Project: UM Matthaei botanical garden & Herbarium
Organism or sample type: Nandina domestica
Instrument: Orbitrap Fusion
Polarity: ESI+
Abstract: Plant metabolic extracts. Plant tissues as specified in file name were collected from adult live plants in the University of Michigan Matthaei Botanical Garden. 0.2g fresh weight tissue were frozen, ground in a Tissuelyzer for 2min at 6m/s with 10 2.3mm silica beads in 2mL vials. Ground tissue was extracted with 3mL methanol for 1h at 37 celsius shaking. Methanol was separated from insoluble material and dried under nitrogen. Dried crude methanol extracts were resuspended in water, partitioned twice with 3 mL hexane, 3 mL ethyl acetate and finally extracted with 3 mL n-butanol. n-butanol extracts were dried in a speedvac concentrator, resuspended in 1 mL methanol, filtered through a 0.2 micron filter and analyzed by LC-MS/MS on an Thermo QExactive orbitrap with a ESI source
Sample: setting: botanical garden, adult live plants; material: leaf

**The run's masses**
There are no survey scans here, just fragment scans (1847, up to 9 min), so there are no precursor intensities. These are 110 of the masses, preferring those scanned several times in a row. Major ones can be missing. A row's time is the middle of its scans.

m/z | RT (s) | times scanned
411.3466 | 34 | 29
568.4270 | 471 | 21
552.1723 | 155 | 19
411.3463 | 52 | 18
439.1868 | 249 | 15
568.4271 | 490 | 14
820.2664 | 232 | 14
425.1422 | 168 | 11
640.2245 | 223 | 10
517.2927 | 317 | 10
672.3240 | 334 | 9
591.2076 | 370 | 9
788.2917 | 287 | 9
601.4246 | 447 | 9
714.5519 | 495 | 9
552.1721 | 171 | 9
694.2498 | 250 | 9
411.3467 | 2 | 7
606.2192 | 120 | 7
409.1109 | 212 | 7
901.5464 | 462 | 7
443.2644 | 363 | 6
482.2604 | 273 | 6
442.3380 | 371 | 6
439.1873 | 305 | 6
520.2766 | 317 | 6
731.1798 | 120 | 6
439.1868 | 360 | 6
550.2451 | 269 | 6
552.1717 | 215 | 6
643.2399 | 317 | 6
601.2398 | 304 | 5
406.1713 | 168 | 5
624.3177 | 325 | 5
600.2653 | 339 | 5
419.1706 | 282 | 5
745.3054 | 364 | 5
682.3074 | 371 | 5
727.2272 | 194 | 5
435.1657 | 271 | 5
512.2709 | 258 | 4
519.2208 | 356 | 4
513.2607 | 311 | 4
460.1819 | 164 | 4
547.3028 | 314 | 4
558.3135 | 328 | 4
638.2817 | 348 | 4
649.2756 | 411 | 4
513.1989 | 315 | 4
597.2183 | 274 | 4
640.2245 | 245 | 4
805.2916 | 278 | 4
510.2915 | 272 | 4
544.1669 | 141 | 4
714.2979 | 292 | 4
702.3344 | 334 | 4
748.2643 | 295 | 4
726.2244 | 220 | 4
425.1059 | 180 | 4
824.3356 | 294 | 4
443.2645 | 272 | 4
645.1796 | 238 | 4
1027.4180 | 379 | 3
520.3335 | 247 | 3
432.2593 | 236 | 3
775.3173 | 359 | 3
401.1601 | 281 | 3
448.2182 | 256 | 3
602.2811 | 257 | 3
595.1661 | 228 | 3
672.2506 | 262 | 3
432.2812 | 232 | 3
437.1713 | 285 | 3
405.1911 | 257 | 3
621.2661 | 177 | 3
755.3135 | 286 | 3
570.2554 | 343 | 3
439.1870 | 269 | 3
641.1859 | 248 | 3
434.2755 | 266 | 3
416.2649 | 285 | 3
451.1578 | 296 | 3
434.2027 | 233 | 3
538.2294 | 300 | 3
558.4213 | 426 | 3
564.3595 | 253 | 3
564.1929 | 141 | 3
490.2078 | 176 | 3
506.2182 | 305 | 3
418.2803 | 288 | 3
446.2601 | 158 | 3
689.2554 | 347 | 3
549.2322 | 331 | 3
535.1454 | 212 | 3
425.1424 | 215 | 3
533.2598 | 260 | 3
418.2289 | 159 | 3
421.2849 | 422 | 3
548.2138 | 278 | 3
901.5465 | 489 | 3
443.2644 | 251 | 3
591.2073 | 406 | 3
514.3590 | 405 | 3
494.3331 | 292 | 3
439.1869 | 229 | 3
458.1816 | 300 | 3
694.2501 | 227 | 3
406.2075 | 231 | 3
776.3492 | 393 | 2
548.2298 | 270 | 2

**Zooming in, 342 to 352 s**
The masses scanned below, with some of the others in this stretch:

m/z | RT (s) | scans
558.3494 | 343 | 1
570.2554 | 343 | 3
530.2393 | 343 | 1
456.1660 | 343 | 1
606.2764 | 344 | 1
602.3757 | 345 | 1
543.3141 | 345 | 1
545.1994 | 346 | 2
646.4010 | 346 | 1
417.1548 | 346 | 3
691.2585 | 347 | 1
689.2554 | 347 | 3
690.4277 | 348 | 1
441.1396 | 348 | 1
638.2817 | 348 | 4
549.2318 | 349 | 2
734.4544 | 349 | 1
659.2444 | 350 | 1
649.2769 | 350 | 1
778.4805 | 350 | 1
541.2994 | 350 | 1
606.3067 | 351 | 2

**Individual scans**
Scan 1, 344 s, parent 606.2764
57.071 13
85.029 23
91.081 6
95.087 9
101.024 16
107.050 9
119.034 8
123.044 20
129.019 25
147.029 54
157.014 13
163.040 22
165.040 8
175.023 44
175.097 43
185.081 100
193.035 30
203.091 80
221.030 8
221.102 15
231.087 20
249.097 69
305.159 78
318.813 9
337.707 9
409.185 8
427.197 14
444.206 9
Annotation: Ion formula probably C27H44NO14+. Confidence 0.51.
Peaks:
m/z 444.206 C17H34NO12+
m/z 427.197 C21H31O9+
m/z 409.185 C21H29O8+
m/z 305.159 C14H25O7+
m/z 249.097 C10H17O7+
m/z 231.087 C10H15O6+
m/z 221.102 C9H17O6+
m/z 221.030 C7H9O8+
m/z 203.091 C9H15O5+
m/z 193.035 C6H9O7+
m/z 185.081 C9H13O4+
m/z 175.097 C8H15O4+
m/z 175.023 C6H7O6+
m/z 165.040 C5H9O6+
m/z 163.040 C9H7O3+
m/z 157.014 C6H5O5+
m/z 147.029 C5H7O5+
m/z 129.019 C5H5O4+
m/z 123.044 C7H7O2+
m/z 119.034 C4H7O4+
m/z 107.050 C7H7O+
m/z 101.024 C4H5O3+
m/z 95.087 C7H11+
m/z 85.029 C4H5O2+

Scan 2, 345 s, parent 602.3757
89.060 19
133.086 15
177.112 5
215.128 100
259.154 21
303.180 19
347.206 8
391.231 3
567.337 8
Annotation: C27H56NO13+; most likely C27H52O13 as [M+NH4]+. No structure assigned. Confidence 0.98.
Possible structures for C27H52O13 [M+NH4]+ (probability):
15% O=C(O)CCCCCCCC(=O)OCCOCCOCCOCCOCCOCCOCCOCCOCCO (in silico)
7% O=C(CCCCCCCC(=O)OCCOCCOCCOCCOCCO)OCCOCCOCCOCCO (in silico)
78% something else
Peaks:
m/z 567.337 C27H51O12+ (H2O + NH3 lost)
m/z 303.180 C15H27O6+
m/z 259.154 C13H23O5+
m/z 215.128 C11H19O4+
m/z 177.112 C8H17O4+
m/z 133.086 C6H13O3+
m/z 89.060 C4H9O2+

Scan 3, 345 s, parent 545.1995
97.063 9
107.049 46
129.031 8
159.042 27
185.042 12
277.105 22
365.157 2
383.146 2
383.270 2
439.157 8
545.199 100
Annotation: C26H34NaO11+; most likely C26H34O11 as [M+Na]+. No structure assigned. Confidence 0.98. Class: Organooxygen compounds.
Peaks:
m/z 545.199 C26H34NaO11+ precursor
m/z 439.157 C19H28NaO10+
m/z 277.105 C13H18NaO5+
m/z 185.042 C6H10NaO5+
m/z 159.042 C8H8NaO2+
m/z 129.031 C7H6NaO+
m/z 107.049 C7H7O+
m/z 97.063 C4H10NaO+

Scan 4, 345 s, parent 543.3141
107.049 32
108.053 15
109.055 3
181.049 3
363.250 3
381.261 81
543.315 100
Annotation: Ion formula probably C26H48NaO10+. Confidence 0.50.
Peaks:
m/z 543.315 C26H48NaO10+ precursor
m/z 381.261 C20H38NaO5+
m/z 107.049 C7H7O+

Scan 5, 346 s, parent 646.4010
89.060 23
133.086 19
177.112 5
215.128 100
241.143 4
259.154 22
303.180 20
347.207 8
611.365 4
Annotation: C29H60NO14+; most likely C29H56O14 as [M+NH4]+. No structure assigned. Confidence 0.99.
Possible structures for C29H56O14 [M+NH4]+ (probability):
16% O=C(O)CCCCCCCC(=O)OCCOCCOCCOCCOCCOCCOCCOCCOCCOCCO (in silico)
84% something else
Peaks:
m/z 611.365 C29H55O13+ (H2O + NH3 lost)
m/z 347.207 C17H31O7+
m/z 303.180 C15H27O6+
m/z 259.154 C13H23O5+
m/z 215.128 C11H19O4+
m/z 177.112 C8H17O4+
m/z 133.086 C6H13O3+
m/z 89.060 C4H9O2+

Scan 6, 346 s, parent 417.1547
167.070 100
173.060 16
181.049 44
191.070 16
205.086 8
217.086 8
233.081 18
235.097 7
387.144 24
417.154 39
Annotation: [M+H-H2O]+ of C22H26O9; best candidate, uncertain: Ciwujiatone, COc1cc(C(=O)C2COC(c3cc(OC)c(O)c(OC)c3)C2CO)cc(OC)c1O. Confidence 0.59. Class: Furanoid lignans.
Possible structures for C22H26O9 [M+H-H2O]+ (probability):
59% Ciwujiatone, COc1cc(C(=O)C2COC(c3cc(OC)c(O)c(OC)c3)C2CO)cc(OC)c1O
3% COc1cc(C2OCC3C2COC3(O)c2cc(OC)c(O)c(OC)c2)cc(OC)c1O (in silico)
38% something else
Peaks:
m/z 417.154 C22H25O8+ precursor
m/z 387.144 C21H23O7+ (CH2O lost)
m/z 235.097 C13H15O4+
m/z 233.081 C13H13O4+
m/z 217.086 C13H13O3+
m/z 205.086 C12H13O3+
m/z 191.070 C11H11O3+
m/z 181.049 C9H9O4+
m/z 173.060 C11H9O2+
m/z 167.070 C9H11O3+

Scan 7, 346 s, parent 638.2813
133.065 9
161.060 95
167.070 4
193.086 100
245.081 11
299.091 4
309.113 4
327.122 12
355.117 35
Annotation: Ion formula probably C31H44NO13+. Confidence 0.81.
Peaks:
m/z 355.117 C20H19O6+
m/z 327.122 C19H19O5+
m/z 309.113 C19H17O4+
m/z 299.091 C17H15O5+
m/z 245.081 C14H13O4+
m/z 193.086 C11H13O3+
m/z 161.060 C10H9O2+
m/z 133.065 C9H9O+

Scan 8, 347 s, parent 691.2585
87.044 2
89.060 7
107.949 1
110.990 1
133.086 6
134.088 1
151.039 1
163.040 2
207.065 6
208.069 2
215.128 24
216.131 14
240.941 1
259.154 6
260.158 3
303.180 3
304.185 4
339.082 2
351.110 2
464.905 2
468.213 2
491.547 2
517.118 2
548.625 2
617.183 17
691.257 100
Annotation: Small ions: 133.086 C6H13O3+, 89.060 C4H9O2+, 87.044 C4H7O2+. No formula scored well. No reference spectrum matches.

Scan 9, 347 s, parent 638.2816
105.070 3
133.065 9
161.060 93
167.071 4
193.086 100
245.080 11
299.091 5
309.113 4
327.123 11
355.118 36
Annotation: Ion formula probably C31H44NO13+. Confidence 0.81.
Peaks:
m/z 355.118 C20H19O6+
m/z 327.123 C19H19O5+
m/z 309.113 C19H17O4+
m/z 299.091 C17H15O5+
m/z 245.080 C14H13O4+
m/z 193.086 C11H13O3+
m/z 167.071 C9H11O3+
m/z 161.060 C10H9O2+
m/z 133.065 C9H9O+

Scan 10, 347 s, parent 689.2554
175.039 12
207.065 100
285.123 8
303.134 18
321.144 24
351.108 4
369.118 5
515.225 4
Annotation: Ranked ion formulas (unconfirmed): C33H41N2O14+, score 0.16. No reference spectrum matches.

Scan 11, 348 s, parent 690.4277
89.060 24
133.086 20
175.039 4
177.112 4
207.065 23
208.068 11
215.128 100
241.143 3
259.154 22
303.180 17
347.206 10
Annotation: C31H64NO15+; most likely C31H60O15 as [M+NH4]+. No structure assigned. Confidence 0.96.
Possible structures for C31H60O15 [M+NH4]+ (probability):
20% O=C(O)CCCCCCCC(=O)OCCOCCOCCOCCOCCOCCOCCOCCOCCOCCOCCO (in silico)
80% something else
Peaks:
m/z 347.206 C17H31O7+
m/z 303.180 C15H27O6+
m/z 259.154 C13H23O5+
m/z 215.128 C11H19O4+
m/z 207.065 C11H11O4+
m/z 177.112 C8H17O4+
m/z 175.039 C10H7O3+
m/z 133.086 C6H13O3+
m/z 89.060 C4H9O2+

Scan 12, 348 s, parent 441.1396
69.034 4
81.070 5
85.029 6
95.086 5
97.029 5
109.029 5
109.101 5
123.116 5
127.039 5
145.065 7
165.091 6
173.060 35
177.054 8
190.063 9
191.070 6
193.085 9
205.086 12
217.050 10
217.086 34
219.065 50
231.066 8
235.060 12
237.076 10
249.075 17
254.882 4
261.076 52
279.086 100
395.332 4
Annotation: Ion formula C20H25O11+; adduct and structure open. Confidence 1.00.
Peaks:
m/z 279.086 C14H15O6+
m/z 261.076 C14H13O5+
m/z 249.075 C13H13O5+
m/z 237.076 C12H13O5+
m/z 235.060 C12H11O5+
m/z 231.066 C13H11O4+
m/z 219.065 C12H11O4+
m/z 217.086 C13H13O3+
m/z 217.050 C12H9O4+
m/z 205.086 C12H13O3+
m/z 193.085 C11H13O3+
m/z 191.070 C11H11O3+
m/z 173.060 C11H9O2+
m/z 165.091 C10H13O2+
m/z 145.065 C10H9O+
m/z 127.039 C6H7O3+
m/z 123.116 C9H15+
m/z 109.101 C8H13+
m/z 109.029 C6H5O2+
m/z 97.029 C5H5O2+
m/z 95.086 C7H11+
m/z 85.029 C4H5O2+
m/z 81.070 C6H9+
m/z 69.034 C4H5O+

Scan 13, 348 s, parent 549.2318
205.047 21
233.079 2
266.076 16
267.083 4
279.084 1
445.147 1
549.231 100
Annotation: Ion formula probably C26H38NaO11+. Confidence 0.52.
Peaks:
m/z 549.231 C26H38NaO11+ precursor
m/z 445.147 C21H26NaO9+
m/z 279.084 C12H16NaO6+
m/z 267.083 C11H16NaO6+
m/z 266.076 C11H15NaO6+•
m/z 233.079 C11H14NaO4+
m/z 205.047 C9H10NaO4+

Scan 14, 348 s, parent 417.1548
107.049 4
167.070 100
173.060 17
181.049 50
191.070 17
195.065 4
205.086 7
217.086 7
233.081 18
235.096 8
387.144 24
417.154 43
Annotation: Ion formula C22H25O8+; adduct and structure open. Confidence 1.00. Class: Furanoid lignans.
Peaks:
m/z 417.154 C22H25O8+ precursor
m/z 387.144 C21H23O7+ (CH2O lost)
m/z 235.096 C13H15O4+
m/z 233.081 C13H13O4+
m/z 217.086 C13H13O3+
m/z 205.086 C12H13O3+
m/z 195.065 C10H11O4+
m/z 191.070 C11H11O3+
m/z 181.049 C9H9O4+
m/z 173.060 C11H9O2+
m/z 167.070 C9H11O3+

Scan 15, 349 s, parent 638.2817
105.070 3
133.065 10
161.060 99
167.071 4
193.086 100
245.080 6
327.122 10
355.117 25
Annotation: Ion formula probably C31H44NO13+. Confidence 0.81.
Peaks:
m/z 355.117 C20H19O6+
m/z 327.122 C19H19O5+
m/z 245.080 C14H13O4+
m/z 193.086 C11H13O3+
m/z 161.060 C10H9O2+
m/z 133.065 C9H9O+

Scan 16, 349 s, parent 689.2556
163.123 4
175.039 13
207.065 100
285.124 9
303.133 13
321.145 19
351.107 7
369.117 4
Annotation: Ranked ion formulas (unconfirmed): C33H41N2O14+, score 0.17. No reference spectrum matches.

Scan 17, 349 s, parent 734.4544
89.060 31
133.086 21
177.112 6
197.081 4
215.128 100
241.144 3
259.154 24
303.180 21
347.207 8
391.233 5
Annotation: C33H68NO16+; most likely C33H64O16 as [M+NH4]+. No structure assigned. Confidence 0.87.
Peaks:
m/z 391.233 C19H35O8+
m/z 347.207 C17H31O7+
m/z 303.180 C15H27O6+
m/z 259.154 C13H23O5+
m/z 215.128 C11H19O4+
m/z 177.112 C8H17O4+
m/z 133.086 C6H13O3+
m/z 89.060 C4H9O2+

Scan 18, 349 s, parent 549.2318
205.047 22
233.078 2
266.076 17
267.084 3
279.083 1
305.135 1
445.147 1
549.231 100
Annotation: Ion formula probably C26H38NaO11+. Confidence 0.52.
Peaks:
m/z 549.231 C26H38NaO11+ precursor
m/z 445.147 C21H26NaO9+
m/z 305.135 C15H22NaO5+
m/z 267.084 C11H16NaO6+
m/z 266.076 C11H15NaO6+•
m/z 233.078 C11H14NaO4+
m/z 205.047 C9H10NaO4+

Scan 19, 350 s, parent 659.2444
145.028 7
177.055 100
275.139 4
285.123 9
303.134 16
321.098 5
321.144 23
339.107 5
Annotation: Ranked ion formulas (unconfirmed): C32H39N2O13+, score 0.09. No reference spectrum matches.

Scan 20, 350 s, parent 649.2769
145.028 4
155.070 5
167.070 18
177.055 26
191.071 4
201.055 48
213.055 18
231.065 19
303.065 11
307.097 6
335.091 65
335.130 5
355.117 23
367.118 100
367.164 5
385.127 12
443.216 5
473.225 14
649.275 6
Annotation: C35H41N2O10+; most likely C35H40N2O10 as [M+H]+. No structure assigned. Confidence 0.84.
Possible structures for C35H40N2O10 [M+H]+ (probability):
10% COc1cc(C=CC(=O)NCCCCNC(=O)C=Cc2cc(OC)c3c(c2)C(CO)C(c2cc(OC)c(O)c(OC)c2)O3)ccc1O (in silico)
90% something else
Peaks:
m/z 649.275 C35H41N2O10+ precursor
m/z 473.225 C32H29N2O2+
m/z 443.216 C24H31N2O6+
m/z 385.127 C21H21O7+
m/z 367.164 C21H23N2O4+
m/z 367.118 C21H19O6+
m/z 355.117 C20H19O6+
m/z 335.130 C21H19O4+
m/z 335.091 C20H15O5+
m/z 307.097 C19H15O4+
m/z 303.065 C19H11O4+
m/z 231.065 C13H11O4+
m/z 213.055 C13H9O3+
m/z 201.055 C12H9O3+
m/z 191.071 C11H11O3+
m/z 177.055 C10H9O3+
m/z 167.070 C9H11O3+
m/z 155.070 C8H11O3+

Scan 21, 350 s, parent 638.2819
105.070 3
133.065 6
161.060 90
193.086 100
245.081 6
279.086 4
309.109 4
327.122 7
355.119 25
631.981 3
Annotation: Ion formula probably C31H44NO13+. Confidence 0.81.
Peaks:
m/z 355.119 C20H19O6+
m/z 327.122 C19H19O5+
m/z 279.086 C14H15O6+
m/z 245.081 C14H13O4+
m/z 193.086 C11H13O3+
m/z 161.060 C10H9O2+
m/z 133.065 C9H9O+

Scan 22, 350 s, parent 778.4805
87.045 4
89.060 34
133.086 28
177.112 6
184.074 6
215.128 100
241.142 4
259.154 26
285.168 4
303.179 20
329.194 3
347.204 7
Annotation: C35H72NO17+; most likely C35H68O17 as [M+NH4]+. No structure assigned. Confidence 0.98.
Possible structures for C35H68O17 [M+NH4]+ (probability):
22% O=C(O)CCCCCCCC(=O)OCCOCCOCCOCCOCCOCCOCCOCCOCCOCCOCCOCCOCCO (in silico)
78% something else
Peaks:
m/z 303.179 C15H27O6+
m/z 259.154 C13H23O5+
m/z 215.128 C11H19O4+
m/z 177.112 C8H17O4+
m/z 133.086 C6H13O3+
m/z 89.060 C4H9O2+
m/z 87.045 C4H7O2+

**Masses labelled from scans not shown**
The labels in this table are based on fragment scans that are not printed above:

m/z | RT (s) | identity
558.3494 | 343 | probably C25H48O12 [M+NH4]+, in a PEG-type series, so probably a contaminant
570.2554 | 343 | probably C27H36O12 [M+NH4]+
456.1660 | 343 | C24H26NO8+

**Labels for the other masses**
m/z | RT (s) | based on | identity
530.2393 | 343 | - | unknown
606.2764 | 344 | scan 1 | tentatively C27H44NO14+
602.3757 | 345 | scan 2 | probably C27H52O13 [M+NH4]+, in a PEG-type series, so probably a contaminant
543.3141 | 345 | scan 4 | tentatively C26H48NaO10+
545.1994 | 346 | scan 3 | probably C26H34O11 [M+Na]+
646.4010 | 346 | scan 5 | probably C29H56O14 [M+NH4]+, in a PEG-type series, so probably a contaminant
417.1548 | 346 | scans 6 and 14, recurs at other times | tentatively Ciwujiatone, C22H26O9 [M+H-H2O]+ (perhaps background, or a peak's tail)
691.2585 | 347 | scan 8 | unknown
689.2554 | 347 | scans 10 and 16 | unknown
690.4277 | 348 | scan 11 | probably C31H60O15 [M+NH4]+, in a PEG-type series, so probably a contaminant
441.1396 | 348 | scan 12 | C20H25O11+
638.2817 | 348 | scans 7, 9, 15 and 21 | tentatively C31H44NO13+
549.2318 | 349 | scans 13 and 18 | tentatively C26H38NaO11+
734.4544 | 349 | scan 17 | probably C33H64O16 [M+NH4]+, in a PEG-type series, so probably a contaminant
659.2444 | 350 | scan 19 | unknown
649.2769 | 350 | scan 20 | probably C35H40N2O10 [M+H]+
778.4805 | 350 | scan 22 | probably C35H68O17 [M+NH4]+, in a PEG-type series, so probably a contaminant
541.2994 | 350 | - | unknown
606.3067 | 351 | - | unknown